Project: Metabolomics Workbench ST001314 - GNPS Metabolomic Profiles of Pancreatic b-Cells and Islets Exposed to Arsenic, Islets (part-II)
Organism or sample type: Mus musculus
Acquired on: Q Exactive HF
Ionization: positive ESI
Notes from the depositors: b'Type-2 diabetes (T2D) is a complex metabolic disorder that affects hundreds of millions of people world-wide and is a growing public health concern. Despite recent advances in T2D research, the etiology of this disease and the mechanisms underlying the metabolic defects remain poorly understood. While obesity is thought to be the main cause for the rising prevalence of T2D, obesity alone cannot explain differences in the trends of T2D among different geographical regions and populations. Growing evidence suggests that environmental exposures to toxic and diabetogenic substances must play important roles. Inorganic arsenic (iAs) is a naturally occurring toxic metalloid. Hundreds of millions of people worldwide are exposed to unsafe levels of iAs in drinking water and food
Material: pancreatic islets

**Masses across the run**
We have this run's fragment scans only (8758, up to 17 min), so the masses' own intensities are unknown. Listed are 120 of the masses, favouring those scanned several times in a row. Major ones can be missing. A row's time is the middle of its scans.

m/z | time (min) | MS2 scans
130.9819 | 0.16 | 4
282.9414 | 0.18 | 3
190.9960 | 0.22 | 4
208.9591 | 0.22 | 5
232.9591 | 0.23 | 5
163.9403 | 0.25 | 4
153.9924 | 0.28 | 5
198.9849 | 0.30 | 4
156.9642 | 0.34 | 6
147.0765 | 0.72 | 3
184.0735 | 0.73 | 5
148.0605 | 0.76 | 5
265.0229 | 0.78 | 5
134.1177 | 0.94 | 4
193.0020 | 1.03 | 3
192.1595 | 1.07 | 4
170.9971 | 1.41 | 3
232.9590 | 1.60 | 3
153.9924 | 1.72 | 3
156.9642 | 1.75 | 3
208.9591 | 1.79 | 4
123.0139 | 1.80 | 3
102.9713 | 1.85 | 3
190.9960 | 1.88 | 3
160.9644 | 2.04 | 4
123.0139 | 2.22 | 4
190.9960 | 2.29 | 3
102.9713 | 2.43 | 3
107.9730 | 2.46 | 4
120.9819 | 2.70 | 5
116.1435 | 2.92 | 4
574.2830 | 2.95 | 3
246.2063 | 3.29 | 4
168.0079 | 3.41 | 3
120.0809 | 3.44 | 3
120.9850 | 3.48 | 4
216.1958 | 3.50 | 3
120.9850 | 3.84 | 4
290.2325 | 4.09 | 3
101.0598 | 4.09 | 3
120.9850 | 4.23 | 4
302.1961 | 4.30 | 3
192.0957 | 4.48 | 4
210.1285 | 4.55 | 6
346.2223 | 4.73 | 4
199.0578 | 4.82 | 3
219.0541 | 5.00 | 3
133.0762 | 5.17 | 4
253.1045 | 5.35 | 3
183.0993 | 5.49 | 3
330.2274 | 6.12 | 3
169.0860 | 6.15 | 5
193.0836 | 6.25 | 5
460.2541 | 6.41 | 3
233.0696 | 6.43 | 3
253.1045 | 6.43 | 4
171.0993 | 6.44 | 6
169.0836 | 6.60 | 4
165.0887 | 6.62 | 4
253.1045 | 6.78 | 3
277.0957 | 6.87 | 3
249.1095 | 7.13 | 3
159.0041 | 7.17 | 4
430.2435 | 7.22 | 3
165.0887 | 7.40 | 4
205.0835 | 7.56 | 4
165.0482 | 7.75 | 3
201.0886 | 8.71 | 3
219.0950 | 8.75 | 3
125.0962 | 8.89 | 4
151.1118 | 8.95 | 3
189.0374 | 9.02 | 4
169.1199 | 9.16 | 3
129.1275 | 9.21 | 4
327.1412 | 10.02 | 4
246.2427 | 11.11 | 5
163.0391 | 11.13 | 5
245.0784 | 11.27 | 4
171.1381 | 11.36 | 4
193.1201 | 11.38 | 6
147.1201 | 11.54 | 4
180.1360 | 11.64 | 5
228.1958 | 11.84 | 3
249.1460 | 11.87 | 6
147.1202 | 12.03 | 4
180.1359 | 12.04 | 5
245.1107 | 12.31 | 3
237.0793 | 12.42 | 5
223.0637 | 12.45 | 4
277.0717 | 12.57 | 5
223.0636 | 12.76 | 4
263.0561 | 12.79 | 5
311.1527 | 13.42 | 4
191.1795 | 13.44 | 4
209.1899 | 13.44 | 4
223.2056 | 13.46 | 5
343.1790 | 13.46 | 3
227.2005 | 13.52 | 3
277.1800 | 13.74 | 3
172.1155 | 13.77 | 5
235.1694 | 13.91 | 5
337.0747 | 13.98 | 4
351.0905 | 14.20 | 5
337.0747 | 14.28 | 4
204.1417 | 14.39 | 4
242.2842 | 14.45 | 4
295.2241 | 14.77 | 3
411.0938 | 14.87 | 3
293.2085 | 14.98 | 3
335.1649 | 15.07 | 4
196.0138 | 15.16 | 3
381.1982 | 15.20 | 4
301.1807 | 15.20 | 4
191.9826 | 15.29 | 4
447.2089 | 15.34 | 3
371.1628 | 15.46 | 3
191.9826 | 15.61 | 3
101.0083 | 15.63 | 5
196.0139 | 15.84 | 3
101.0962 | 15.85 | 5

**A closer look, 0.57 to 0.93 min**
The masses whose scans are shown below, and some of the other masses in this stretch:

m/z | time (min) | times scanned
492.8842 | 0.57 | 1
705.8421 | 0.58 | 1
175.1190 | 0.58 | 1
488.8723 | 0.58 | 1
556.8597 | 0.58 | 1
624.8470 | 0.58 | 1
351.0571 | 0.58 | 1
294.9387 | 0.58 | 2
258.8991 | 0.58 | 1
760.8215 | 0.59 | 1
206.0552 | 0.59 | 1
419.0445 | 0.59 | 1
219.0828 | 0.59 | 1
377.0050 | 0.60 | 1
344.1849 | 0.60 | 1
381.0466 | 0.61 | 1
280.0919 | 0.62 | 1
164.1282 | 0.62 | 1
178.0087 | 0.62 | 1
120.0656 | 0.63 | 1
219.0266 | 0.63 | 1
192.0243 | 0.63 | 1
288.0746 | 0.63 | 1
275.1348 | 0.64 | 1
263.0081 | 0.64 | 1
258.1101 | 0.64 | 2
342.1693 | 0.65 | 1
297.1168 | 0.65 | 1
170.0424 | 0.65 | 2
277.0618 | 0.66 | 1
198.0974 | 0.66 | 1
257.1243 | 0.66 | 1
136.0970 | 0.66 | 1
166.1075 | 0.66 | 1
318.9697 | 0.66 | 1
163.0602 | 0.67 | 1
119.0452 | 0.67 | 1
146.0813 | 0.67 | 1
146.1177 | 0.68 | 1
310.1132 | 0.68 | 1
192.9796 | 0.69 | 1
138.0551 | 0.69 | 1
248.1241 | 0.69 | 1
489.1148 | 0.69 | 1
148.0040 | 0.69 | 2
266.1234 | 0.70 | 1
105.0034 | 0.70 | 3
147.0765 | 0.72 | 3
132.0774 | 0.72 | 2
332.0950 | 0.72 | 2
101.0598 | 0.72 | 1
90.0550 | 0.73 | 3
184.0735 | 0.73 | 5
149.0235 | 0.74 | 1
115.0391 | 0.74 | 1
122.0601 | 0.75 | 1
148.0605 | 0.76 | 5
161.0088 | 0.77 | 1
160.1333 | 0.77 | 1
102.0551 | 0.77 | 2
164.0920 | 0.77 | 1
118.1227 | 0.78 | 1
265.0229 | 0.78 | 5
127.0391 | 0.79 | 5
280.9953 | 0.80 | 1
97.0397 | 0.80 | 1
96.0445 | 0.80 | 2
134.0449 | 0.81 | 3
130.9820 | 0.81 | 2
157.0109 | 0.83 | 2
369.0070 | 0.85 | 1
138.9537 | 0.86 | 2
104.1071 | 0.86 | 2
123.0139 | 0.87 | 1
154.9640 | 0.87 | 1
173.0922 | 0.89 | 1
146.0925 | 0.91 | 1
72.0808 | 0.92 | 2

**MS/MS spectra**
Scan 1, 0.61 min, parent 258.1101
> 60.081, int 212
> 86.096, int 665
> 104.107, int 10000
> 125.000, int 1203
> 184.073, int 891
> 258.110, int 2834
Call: Glycero-3-phosphocholine, C8H20NO6P, [M+H]+, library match (level 2). SMILES C[N+](C)(C)CCOP(=O)([O-])OCC(O)CO. Compound class: Lipids and lipid-like molecules > Glycerophospholipids.
Peak assignments:
- 60.081: C3H10N+ (C5H11O6P lost)
- 86.096: C5H12N+ (C3H9O6P lost)
- 104.107: C5H14NO+ (C3H7O5P lost)
- 125.000: C2H6O4P+ (C6H15NO2 lost)
- 184.073: C5H15NO4P+ (C3H6O2 lost)
- 258.110: C8H21NO6P+ precursor

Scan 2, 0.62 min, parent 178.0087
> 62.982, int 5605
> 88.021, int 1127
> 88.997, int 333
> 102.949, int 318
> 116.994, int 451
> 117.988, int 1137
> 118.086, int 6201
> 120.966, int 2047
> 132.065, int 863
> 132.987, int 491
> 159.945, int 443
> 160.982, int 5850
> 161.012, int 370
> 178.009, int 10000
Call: Likely inorganic or metal-containing ion. Estimated probability 0.80.

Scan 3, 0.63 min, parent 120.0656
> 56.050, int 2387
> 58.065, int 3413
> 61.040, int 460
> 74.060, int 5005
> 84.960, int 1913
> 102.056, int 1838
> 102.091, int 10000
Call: Likely threonine, CC(O)C(N)C(=O)O (C4H9NO3, [M+H]+). Estimated probability 0.80.
Candidates for C4H9NO3 [M+H]+, with the chance of each:
- threonine, CC(O)C(N)C(=O)O (0.80)
- other (0.20)
Peak assignments:
- 56.050: C3H6N+ (CH2O2 + H2O lost)
- 58.065: C3H8N+ (CH2O3 lost)
- 74.060: C3H8NO+ (CH2O2 lost)
- 102.056: C4H8NO2+ (H2O lost)

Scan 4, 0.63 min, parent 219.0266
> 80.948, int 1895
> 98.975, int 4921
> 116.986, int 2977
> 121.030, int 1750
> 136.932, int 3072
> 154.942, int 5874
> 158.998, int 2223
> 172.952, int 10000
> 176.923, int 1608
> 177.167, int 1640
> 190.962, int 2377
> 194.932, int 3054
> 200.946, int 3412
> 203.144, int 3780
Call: Likely inorganic or metal-containing ion. Estimated probability 0.80.

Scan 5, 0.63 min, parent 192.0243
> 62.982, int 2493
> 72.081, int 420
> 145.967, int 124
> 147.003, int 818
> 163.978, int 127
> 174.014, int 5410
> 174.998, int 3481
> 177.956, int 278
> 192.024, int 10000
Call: Losses from the precursor: NH3 to 174.998, H2O to 174.014, CH3NO to 147.003, C5H7NO3 to 62.982.

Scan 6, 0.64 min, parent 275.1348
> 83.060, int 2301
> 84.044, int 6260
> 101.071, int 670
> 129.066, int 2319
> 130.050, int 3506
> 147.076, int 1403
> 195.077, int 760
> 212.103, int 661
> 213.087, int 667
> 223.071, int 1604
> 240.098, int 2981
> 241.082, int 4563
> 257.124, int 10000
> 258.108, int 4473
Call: Tentatively H-Gln-Gln-OH, NC(=O)CCC(N)C(=O)NC(CCC(N)=O)C(=O)O or a related isomer (C10H18N4O5, [M+H]+). Estimated probability 0.50. Likely class: Carboxylic acids and derivatives.
Candidates for C10H18N4O5 [M+H]+, with the chance of each:
- H-Gln-Gln-OH, NC(=O)CCC(N)C(=O)NC(CCC(N)=O)C(=O)O (0.42)
- other (0.58)
Peak assignments:
- 83.060: C4H7N2+ (C6H12N2O5 lost)
- 84.044: C4H6NO+ (C6H13N3O4 lost)
- 101.071: C4H9N2O+ (C6H10N2O4 lost)
- 129.066: C5H9N2O2+ (C5H10N2O3 lost)
- 130.050: C5H8NO3+ (C5H11N3O2 lost)
- 147.076: C5H11N2O3+ (C5H8N2O2 lost)
- 195.077: C9H11N2O3+
- 212.103: C9H14N3O3+ (CH5NO2 lost)
- 213.087: C9H13N2O4+ (CH6N2O lost)
- 240.098: C10H14N3O4+ (H2O + NH3 lost)
- 257.124: C10H17N4O4+ (H2O lost)
- 258.108: C10H16N3O5+ (NH3 lost)

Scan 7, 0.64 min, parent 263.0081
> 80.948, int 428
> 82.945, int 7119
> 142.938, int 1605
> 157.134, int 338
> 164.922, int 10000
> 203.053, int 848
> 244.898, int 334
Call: Likely inorganic or metal-containing ion. Estimated probability 0.80.

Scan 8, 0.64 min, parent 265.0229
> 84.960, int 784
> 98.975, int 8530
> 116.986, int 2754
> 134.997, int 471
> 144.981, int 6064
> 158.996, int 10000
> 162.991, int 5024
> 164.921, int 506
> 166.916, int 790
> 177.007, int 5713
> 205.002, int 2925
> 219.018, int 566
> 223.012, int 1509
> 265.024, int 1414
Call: Probably not a sample metabolite as such: calcium adduct ion, CaC7H13O8+. Estimated probability 0.92.

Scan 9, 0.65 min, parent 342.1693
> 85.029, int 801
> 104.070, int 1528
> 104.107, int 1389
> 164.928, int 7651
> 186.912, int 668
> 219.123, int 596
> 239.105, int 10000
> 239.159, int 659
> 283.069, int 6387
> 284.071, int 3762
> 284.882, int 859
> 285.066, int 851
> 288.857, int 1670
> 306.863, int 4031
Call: Not annotated.

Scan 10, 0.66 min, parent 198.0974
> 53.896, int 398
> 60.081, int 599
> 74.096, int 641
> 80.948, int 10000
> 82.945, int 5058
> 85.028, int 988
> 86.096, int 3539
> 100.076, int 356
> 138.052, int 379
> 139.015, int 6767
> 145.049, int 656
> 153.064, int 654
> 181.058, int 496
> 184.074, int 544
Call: No confident match or formula.

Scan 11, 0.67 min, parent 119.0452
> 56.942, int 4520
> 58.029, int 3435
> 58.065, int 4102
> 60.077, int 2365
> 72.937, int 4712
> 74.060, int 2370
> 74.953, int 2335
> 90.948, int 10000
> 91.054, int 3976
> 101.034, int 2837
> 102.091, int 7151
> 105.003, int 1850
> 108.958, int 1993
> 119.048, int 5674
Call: Best ion formula, uncertain: C3H7N2O3+. The call may need more than this one scan.

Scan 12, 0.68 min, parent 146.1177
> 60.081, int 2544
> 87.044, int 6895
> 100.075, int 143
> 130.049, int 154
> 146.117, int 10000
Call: Composition C7H16NO2+; not identified further. Estimated probability 1.00.
Peak assignments:
- 60.081: C3H10N+ (C4H6O2 lost)
- 87.044: C4H7O2+ (C3H9N lost)
- 146.117: C7H16NO2+ precursor

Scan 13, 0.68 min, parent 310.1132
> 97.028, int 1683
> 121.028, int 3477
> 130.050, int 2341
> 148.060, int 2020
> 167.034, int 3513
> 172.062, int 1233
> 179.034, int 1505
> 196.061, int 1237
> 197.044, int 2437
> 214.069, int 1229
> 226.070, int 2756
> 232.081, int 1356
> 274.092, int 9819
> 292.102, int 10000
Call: [M+H]+ of C11H19NO9; best candidate, uncertain: N-acetylneuraminate, CC(=O)NC1C(O)CC(O)(C(=O)O)OC1C(O)C(O)CO. Estimated probability 0.62.
Candidates for C11H19NO9 [M+H]+, with the chance of each:
- N-acetylneuraminate, CC(=O)NC1C(O)CC(O)(C(=O)O)OC1C(O)C(O)CO (0.62)
- Aceneuramic acid, CC(=O)NC(C(O)CC(=O)C(=O)O)C(O)C(O)C(O)CO (0.08)
- CC(=O)NC(C(O)C(O)CO)C1OC(O)(C(=O)O)CC1O (0.04)
- CC(=O)NC1C(O)CC2(OC1C(O)C(O)CO)OC2(O)O (0.03)
- other (0.23)
Peak assignments:
- 97.028: C5H5O2+
- 121.028: C7H5O2+
- 130.050: C5H8NO3+ (C6H12O6 lost)
- 148.060: C5H10NO4+ (C6H10O5 lost)
- 167.034: C8H7O4+
- 179.034: C9H7O4+
- 196.061: C9H10NO4+
- 197.044: C9H9O5+
- 226.070: C10H12NO5+
- 232.081: C9H14NO6+ (C2H6O3 lost)
- 274.092: C11H16NO7+ (2 H2O lost)
- 292.102: C11H18NO8+ (H2O lost)

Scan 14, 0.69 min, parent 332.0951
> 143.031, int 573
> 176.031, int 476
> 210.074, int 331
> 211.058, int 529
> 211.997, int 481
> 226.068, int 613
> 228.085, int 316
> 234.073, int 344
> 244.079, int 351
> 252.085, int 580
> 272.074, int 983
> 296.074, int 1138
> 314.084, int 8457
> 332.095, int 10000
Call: Appears at about the same time as scan 13, and the two masses fit one molecule, C11H19NO9, as [M+H]+ there and [M+Na]+ here. Level 2: N-acetylneuraminate | C11H19NO9 | [M+Na]+ | CC(O)=NC1C(O)CC(O)(C(=O)O)OC1C(O)C(O)CO. Compound class: Organooxygen compounds.
Peak assignments:
- 143.031: C4H8NaO4+ (C7H11NO5 lost)
- 210.074: C8H13NNaO4+ (C3H6O5 lost)
- 211.058: C8H12NaO5+ (C3H7NO4 lost)
- 226.068: C8H13NNaO5+ (C3H6O4 lost)
- 228.085: C8H15NNaO5+ (C3H4O4 lost)
- 244.079: C8H15NNaO6+ (C3H4O3 lost)
- 252.085: C10H15NNaO5+ (CH4O4 lost)
- 272.074: C9H15NNaO7+ (C2H4O2 lost)
- 314.084: C11H17NNaO8+ (H2O lost)
- 332.095: C11H19NNaO9+ precursor

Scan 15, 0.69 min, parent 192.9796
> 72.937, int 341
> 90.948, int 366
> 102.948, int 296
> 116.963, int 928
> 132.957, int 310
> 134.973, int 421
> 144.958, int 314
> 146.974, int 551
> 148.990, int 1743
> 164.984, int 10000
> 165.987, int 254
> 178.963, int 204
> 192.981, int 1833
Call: Likely inorganic or metal-containing ion. Estimated probability 0.80.

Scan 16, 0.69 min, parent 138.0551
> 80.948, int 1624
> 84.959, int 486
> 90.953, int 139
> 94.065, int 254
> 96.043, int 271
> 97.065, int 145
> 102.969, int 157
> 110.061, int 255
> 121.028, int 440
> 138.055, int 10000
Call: Composition C7H8NO2+; not identified further.

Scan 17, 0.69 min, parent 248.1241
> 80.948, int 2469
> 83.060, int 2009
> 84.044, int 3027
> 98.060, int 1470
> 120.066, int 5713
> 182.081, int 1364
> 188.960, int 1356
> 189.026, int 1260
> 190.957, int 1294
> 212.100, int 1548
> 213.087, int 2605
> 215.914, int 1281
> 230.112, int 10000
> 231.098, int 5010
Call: C9H18N3O5+; most likely C9H17N3O5 as [M+H]+. No structure assigned.

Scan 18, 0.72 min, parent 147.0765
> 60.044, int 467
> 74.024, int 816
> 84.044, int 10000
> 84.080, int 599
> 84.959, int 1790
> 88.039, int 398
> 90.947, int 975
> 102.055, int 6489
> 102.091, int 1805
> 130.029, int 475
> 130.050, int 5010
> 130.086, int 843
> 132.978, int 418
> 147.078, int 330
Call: [M+H]+ of C5H10N2O3; best candidate, uncertain: Glutamine, NC(=O)CCC(N)C(=O)O. Estimated probability 0.55. Likely class: Carboxylic acids and derivatives.
Candidates for C5H10N2O3 [M+H]+, with the chance of each:
- Glutamine, NC(=O)CCC(N)C(=O)O (0.55)
- Isoglutamine, NC(=O)C(N)CCC(=O)O (0.05)
- other (0.40)
Peak assignments:
- 60.044: C2H6NO+ (C3H5NO2 lost)
- 74.024: C2H4NO2+ (C3H7NO lost)
- 84.044: C4H6NO+ (CH5NO2 lost)
- 102.055: C4H8NO2+ (CH3NO lost)
- 130.050: C5H8NO3+ (NH3 lost)
- 147.078: C5H11N2O3+ precursor

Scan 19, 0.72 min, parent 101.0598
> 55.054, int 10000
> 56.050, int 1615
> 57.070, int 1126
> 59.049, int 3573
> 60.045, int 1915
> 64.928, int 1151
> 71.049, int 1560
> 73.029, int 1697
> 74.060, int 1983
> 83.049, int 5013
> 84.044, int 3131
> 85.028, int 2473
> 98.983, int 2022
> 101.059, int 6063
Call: Tentatively 5-valerolactone, O=C1CCCCO1 or a related isomer (C5H8O2, [M+H]+). Estimated probability 0.52.
Candidates for C5H8O2 [M+H]+, with the chance of each:
- 5-valerolactone, O=C1CCCCO1 (0.27)
- Gamma-Valerolactone, CC1CCC(=O)O1 (0.06)
- 4-pentenoic acid, C=CCCC(=O)O (0.04)
- other (0.63)
Peak assignments:
- 55.054: C4H7+ (CH2O2 lost)
- 57.070: C4H9+ (CO2 lost)
- 59.049: C3H7O+ (C2H2O lost)
- 71.049: C4H7O+ (CH2O lost)
- 73.029: C3H5O2+ (C2H4 lost)
- 83.049: C5H7O+ (H2O lost)
- 85.028: C4H5O2+ (CH4 lost)
- 101.059: C5H9O2+ precursor

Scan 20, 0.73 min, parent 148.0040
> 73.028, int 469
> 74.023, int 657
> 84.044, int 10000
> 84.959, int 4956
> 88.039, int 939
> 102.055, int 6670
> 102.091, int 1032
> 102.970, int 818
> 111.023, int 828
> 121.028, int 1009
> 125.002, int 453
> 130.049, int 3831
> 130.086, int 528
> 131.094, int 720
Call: Best ion formula, uncertain: C2H7NNaO3S+. Another ion of the same compound would help confirm this. Much of the strong signal is not assigned to this ion.

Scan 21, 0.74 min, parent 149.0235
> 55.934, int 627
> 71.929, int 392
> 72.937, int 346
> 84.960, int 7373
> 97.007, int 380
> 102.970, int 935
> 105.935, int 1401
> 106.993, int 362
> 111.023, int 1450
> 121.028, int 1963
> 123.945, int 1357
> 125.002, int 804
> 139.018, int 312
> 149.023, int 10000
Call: Likely inorganic or metal-containing ion. Estimated probability 0.80.

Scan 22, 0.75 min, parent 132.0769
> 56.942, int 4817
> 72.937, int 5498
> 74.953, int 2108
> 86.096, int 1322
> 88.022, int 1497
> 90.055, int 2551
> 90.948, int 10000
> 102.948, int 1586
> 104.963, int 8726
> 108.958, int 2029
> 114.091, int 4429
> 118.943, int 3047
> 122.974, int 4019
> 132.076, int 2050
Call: Composition C4H10N3O2+; not identified further. Much of the strong signal is not assigned to this ion.

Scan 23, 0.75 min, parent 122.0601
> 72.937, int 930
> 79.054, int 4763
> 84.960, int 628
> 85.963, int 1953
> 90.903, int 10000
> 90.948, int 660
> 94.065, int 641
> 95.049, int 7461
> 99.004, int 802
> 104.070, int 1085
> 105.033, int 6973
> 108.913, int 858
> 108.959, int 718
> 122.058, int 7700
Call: Composition C7H8NO+; not identified further. Estimated probability 1.00. Likely class: Benzene and substituted derivatives.
Peak assignments:
- 79.054: C6H7+ (HNCO lost)
- 94.065: C6H8N+ (CO lost)
- 95.049: C6H7O+ (HCN lost)
- 105.033: C7H5O+ (NH3 lost)

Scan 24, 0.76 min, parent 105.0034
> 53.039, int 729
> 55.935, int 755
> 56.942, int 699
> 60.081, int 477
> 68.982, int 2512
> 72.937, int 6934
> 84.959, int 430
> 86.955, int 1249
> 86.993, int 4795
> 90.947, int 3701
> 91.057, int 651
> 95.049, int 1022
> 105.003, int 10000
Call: Losses from the precursor: H2O to 86.993, 2 H2O to 68.982.

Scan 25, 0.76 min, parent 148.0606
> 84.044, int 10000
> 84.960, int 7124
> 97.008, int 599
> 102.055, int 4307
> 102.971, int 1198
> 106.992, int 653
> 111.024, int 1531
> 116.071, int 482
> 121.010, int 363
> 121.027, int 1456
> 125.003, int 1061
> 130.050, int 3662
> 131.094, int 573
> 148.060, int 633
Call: Likely glutamic acid, NC(CCC(=O)O)C(=O)O (C5H9NO4, [M+H]+). Estimated probability 0.81.
Candidates for C5H9NO4 [M+H]+, with the chance of each:
- glutamic acid, NC(CCC(=O)O)C(=O)O (0.81)
- other (0.19)
Peak assignments:
- 84.044: C4H6NO+ (CH2O2 + H2O lost)
- 102.055: C4H8NO2+ (CH2O2 lost)
- 130.050: C5H8NO3+ (H2O lost)
- 148.060: C5H10NO4+ precursor

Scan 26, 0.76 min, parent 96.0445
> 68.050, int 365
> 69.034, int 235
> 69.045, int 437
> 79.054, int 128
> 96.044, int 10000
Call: Best ion formula, uncertain: C5H6NO+. Estimated probability 0.64.
Peak assignments:
- 68.050: C4H6N+ (CO lost)
- 69.034: C4H5O+ (HCN lost)
- 96.044: C5H6NO+ precursor

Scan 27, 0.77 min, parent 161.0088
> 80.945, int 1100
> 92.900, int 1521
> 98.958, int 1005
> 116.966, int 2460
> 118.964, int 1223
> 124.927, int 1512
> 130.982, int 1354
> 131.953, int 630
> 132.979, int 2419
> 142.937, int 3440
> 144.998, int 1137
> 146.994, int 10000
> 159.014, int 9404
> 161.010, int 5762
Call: Best ion formula, uncertain: C6HN4O2+. May be an in-source fragment. Much of the strong signal is not assigned to this ion.

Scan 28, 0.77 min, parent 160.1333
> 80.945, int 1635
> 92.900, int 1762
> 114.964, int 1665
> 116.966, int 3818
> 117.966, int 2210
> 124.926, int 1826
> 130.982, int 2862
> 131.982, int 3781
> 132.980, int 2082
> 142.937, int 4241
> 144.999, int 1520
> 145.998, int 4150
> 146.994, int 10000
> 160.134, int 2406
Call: Best ion formula, uncertain: C8H18NO2+. Much of the strong signal is not assigned to this ion.

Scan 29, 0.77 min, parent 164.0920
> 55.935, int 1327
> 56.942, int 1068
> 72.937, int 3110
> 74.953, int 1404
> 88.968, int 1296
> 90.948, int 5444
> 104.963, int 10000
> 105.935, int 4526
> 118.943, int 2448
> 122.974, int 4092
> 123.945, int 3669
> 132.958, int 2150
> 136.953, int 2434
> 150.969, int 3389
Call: Likely inorganic or metal-containing ion. Estimated probability 0.80.

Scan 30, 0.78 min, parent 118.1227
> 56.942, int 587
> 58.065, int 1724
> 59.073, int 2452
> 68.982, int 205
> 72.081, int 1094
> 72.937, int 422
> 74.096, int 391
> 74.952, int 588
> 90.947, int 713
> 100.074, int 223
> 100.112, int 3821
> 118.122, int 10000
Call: Likely N,N-Diethylethanolamine, CCN(CC)CCO (C6H15NO, [M+H]+). Estimated probability 0.83. Likely class: Organonitrogen compounds.
Candidates for C6H15NO [M+H]+, with the chance of each:
- N,N-Diethylethanolamine, CCN(CC)CCO (0.83)
- other (0.17)
Peak assignments:
- 58.065: C3H8N+ (C3H8O lost)
- 72.081: C4H10N+ (C2H6O lost)
- 74.096: C4H12N+ (C2H4O lost)
- 100.112: C6H14N+ (H2O lost)
- 118.122: C6H16NO+ precursor

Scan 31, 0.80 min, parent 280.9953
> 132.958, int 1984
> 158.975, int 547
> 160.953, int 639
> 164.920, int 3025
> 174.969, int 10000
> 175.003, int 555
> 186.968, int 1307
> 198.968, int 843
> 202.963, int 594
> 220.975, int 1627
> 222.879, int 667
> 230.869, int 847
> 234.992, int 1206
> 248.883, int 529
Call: Likely inorganic or metal-containing ion. Estimated probability 0.80.

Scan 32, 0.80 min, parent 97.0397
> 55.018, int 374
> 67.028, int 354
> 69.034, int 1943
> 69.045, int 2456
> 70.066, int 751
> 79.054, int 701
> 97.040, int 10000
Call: C4H5N2O+; most likely C4H4N2O as [M+H]+. No structure assigned.

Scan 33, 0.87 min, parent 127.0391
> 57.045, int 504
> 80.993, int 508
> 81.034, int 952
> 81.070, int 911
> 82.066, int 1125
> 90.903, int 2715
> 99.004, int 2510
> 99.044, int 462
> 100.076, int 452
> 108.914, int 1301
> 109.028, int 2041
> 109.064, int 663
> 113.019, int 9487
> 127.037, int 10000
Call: Losses from the precursor: H2O to 109.028, CH2O2 to 81.034.

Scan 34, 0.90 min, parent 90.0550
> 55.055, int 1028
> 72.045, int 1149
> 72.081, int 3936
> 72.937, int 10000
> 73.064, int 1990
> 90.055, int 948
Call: C3H8NO2+; most likely C3H7NO2 as [M+H]+. No structure assigned. Much of the strong signal is not assigned to this ion.

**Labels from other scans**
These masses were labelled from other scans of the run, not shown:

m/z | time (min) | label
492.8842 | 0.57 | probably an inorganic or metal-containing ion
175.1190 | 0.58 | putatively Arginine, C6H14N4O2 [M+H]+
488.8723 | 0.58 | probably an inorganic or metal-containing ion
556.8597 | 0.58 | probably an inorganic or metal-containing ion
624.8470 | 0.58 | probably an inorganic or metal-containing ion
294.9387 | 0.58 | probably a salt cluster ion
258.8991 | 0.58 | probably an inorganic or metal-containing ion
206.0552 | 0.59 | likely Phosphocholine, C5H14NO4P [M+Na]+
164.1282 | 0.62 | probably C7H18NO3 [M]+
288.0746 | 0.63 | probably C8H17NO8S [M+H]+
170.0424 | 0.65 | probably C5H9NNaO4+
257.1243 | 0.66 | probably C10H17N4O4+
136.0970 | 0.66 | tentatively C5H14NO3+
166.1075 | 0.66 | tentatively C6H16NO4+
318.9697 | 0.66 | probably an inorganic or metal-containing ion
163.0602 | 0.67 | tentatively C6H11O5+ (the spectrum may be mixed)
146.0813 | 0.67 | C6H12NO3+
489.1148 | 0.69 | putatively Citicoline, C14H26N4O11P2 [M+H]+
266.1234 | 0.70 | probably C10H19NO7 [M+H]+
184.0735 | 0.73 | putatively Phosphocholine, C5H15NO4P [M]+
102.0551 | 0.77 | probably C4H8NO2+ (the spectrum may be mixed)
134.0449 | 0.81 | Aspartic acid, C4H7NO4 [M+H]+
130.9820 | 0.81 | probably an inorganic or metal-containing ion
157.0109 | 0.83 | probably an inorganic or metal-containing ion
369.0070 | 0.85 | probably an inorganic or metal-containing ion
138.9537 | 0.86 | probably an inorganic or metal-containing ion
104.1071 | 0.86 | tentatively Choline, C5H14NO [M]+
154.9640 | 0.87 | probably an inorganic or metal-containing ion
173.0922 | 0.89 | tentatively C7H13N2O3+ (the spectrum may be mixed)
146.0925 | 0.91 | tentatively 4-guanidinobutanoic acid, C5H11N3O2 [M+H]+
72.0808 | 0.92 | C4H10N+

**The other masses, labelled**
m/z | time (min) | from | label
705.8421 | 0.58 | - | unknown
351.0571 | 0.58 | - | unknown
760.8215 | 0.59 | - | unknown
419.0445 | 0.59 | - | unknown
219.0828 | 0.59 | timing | probably [M+2Na-H]+ of the molecule that gives 175.1190 (putatively Arginine)
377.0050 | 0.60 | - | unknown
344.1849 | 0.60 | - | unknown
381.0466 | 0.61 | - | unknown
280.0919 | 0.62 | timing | probably [M+Na]+ of the molecule that gives 258.1101 (putatively Glycero-3-phosphocholine)
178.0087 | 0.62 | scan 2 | probably an inorganic or metal-containing ion
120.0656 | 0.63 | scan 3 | likely threonine, C4H9NO3 [M+H]+
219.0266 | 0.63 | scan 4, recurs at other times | probably an inorganic or metal-containing ion (perhaps background, or a peak's tail)
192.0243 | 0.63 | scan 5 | unknown
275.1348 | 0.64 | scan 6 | tentatively H-Gln-Gln-OH or an isomer, C10H18N4O5 [M+H]+
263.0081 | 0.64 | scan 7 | probably an inorganic or metal-containing ion
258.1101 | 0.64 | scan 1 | putatively Glycero-3-phosphocholine, C8H20NO6P [M+H]+
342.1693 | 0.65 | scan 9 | unknown
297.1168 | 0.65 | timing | probably [M+Na]+ of the molecule that gives 275.1348 (tentatively H-Gln-Gln-OH or an isomer)
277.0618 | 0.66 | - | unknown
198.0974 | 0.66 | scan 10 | unknown
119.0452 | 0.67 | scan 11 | tentatively C3H7N2O3+
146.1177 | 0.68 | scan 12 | C7H16NO2+
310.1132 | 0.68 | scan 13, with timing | probably [M+H]+ of the molecule that gives 332.0950 (putatively N-acetylneuraminate)
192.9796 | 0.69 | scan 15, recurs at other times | probably an inorganic or metal-containing ion (perhaps background, or a peak's tail)
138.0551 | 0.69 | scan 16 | probably C7H8NO2+
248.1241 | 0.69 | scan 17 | probably C9H17N3O5 [M+H]+
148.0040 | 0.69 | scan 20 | tentatively C2H7NNaO3S+ (the spectrum may be mixed)
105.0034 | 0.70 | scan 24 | unknown
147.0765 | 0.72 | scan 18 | tentatively Glutamine, C5H10N2O3 [M+H]+
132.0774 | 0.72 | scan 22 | probably C4H10N3O2+ (the spectrum may be mixed)
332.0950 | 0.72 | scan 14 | putatively N-acetylneuraminate, C11H19NO9 [M+Na]+
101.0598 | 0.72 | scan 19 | tentatively 5-valerolactone or an isomer, C5H8O2 [M+H]+
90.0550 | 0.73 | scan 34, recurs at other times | probably C3H7NO2 [M+H]+ (the spectrum may be mixed) (perhaps background, or a peak's tail)
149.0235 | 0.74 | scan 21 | probably an inorganic or metal-containing ion
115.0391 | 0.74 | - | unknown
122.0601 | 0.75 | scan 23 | C7H8NO+
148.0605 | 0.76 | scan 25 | likely glutamic acid, C5H9NO4 [M+H]+
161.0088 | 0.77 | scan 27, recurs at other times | tentatively C6HN4O2+ (the spectrum may be mixed) (perhaps background, or a peak's tail)
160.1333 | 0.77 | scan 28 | tentatively C8H18NO2+ (the spectrum may be mixed)
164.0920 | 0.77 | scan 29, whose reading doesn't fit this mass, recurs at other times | unknown (perhaps background, or a peak's tail)
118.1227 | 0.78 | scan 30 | likely N,N-Diethylethanolamine, C6H15NO [M+H]+, usually a lab contaminant
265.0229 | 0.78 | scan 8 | probably a calcium adduct ion
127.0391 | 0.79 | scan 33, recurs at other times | unknown (perhaps background, or a peak's tail)
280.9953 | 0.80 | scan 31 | probably an inorganic or metal-containing ion
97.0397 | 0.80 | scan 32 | probably C4H4N2O [M+H]+
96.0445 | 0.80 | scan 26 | tentatively C5H6NO+
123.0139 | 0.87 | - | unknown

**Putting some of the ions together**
- At 0.58 min, 2 masses probably come from one molecule, putatively Arginine (C6H14N4O2): 175.1190 [M+H]+ and 219.0828 [M+2Na-H]+.
- At 0.64 min, 2 masses probably come from one molecule, tentatively H-Gln-Gln-OH or an isomer (C10H18N4O5): 275.1348 [M+H]+ and 297.1168 [M+Na]+.
- At 0.64 min, 2 masses probably come from one molecule, putatively Glycero-3-phosphocholine (C8H20NO6P): 258.1101 [M+H]+ and 280.0919 [M+Na]+.
- At 0.72 min, 2 masses probably come from one molecule, putatively N-acetylneuraminate (C11H19NO9): 332.0950 [M+Na]+ and 310.1132 [M+H]+.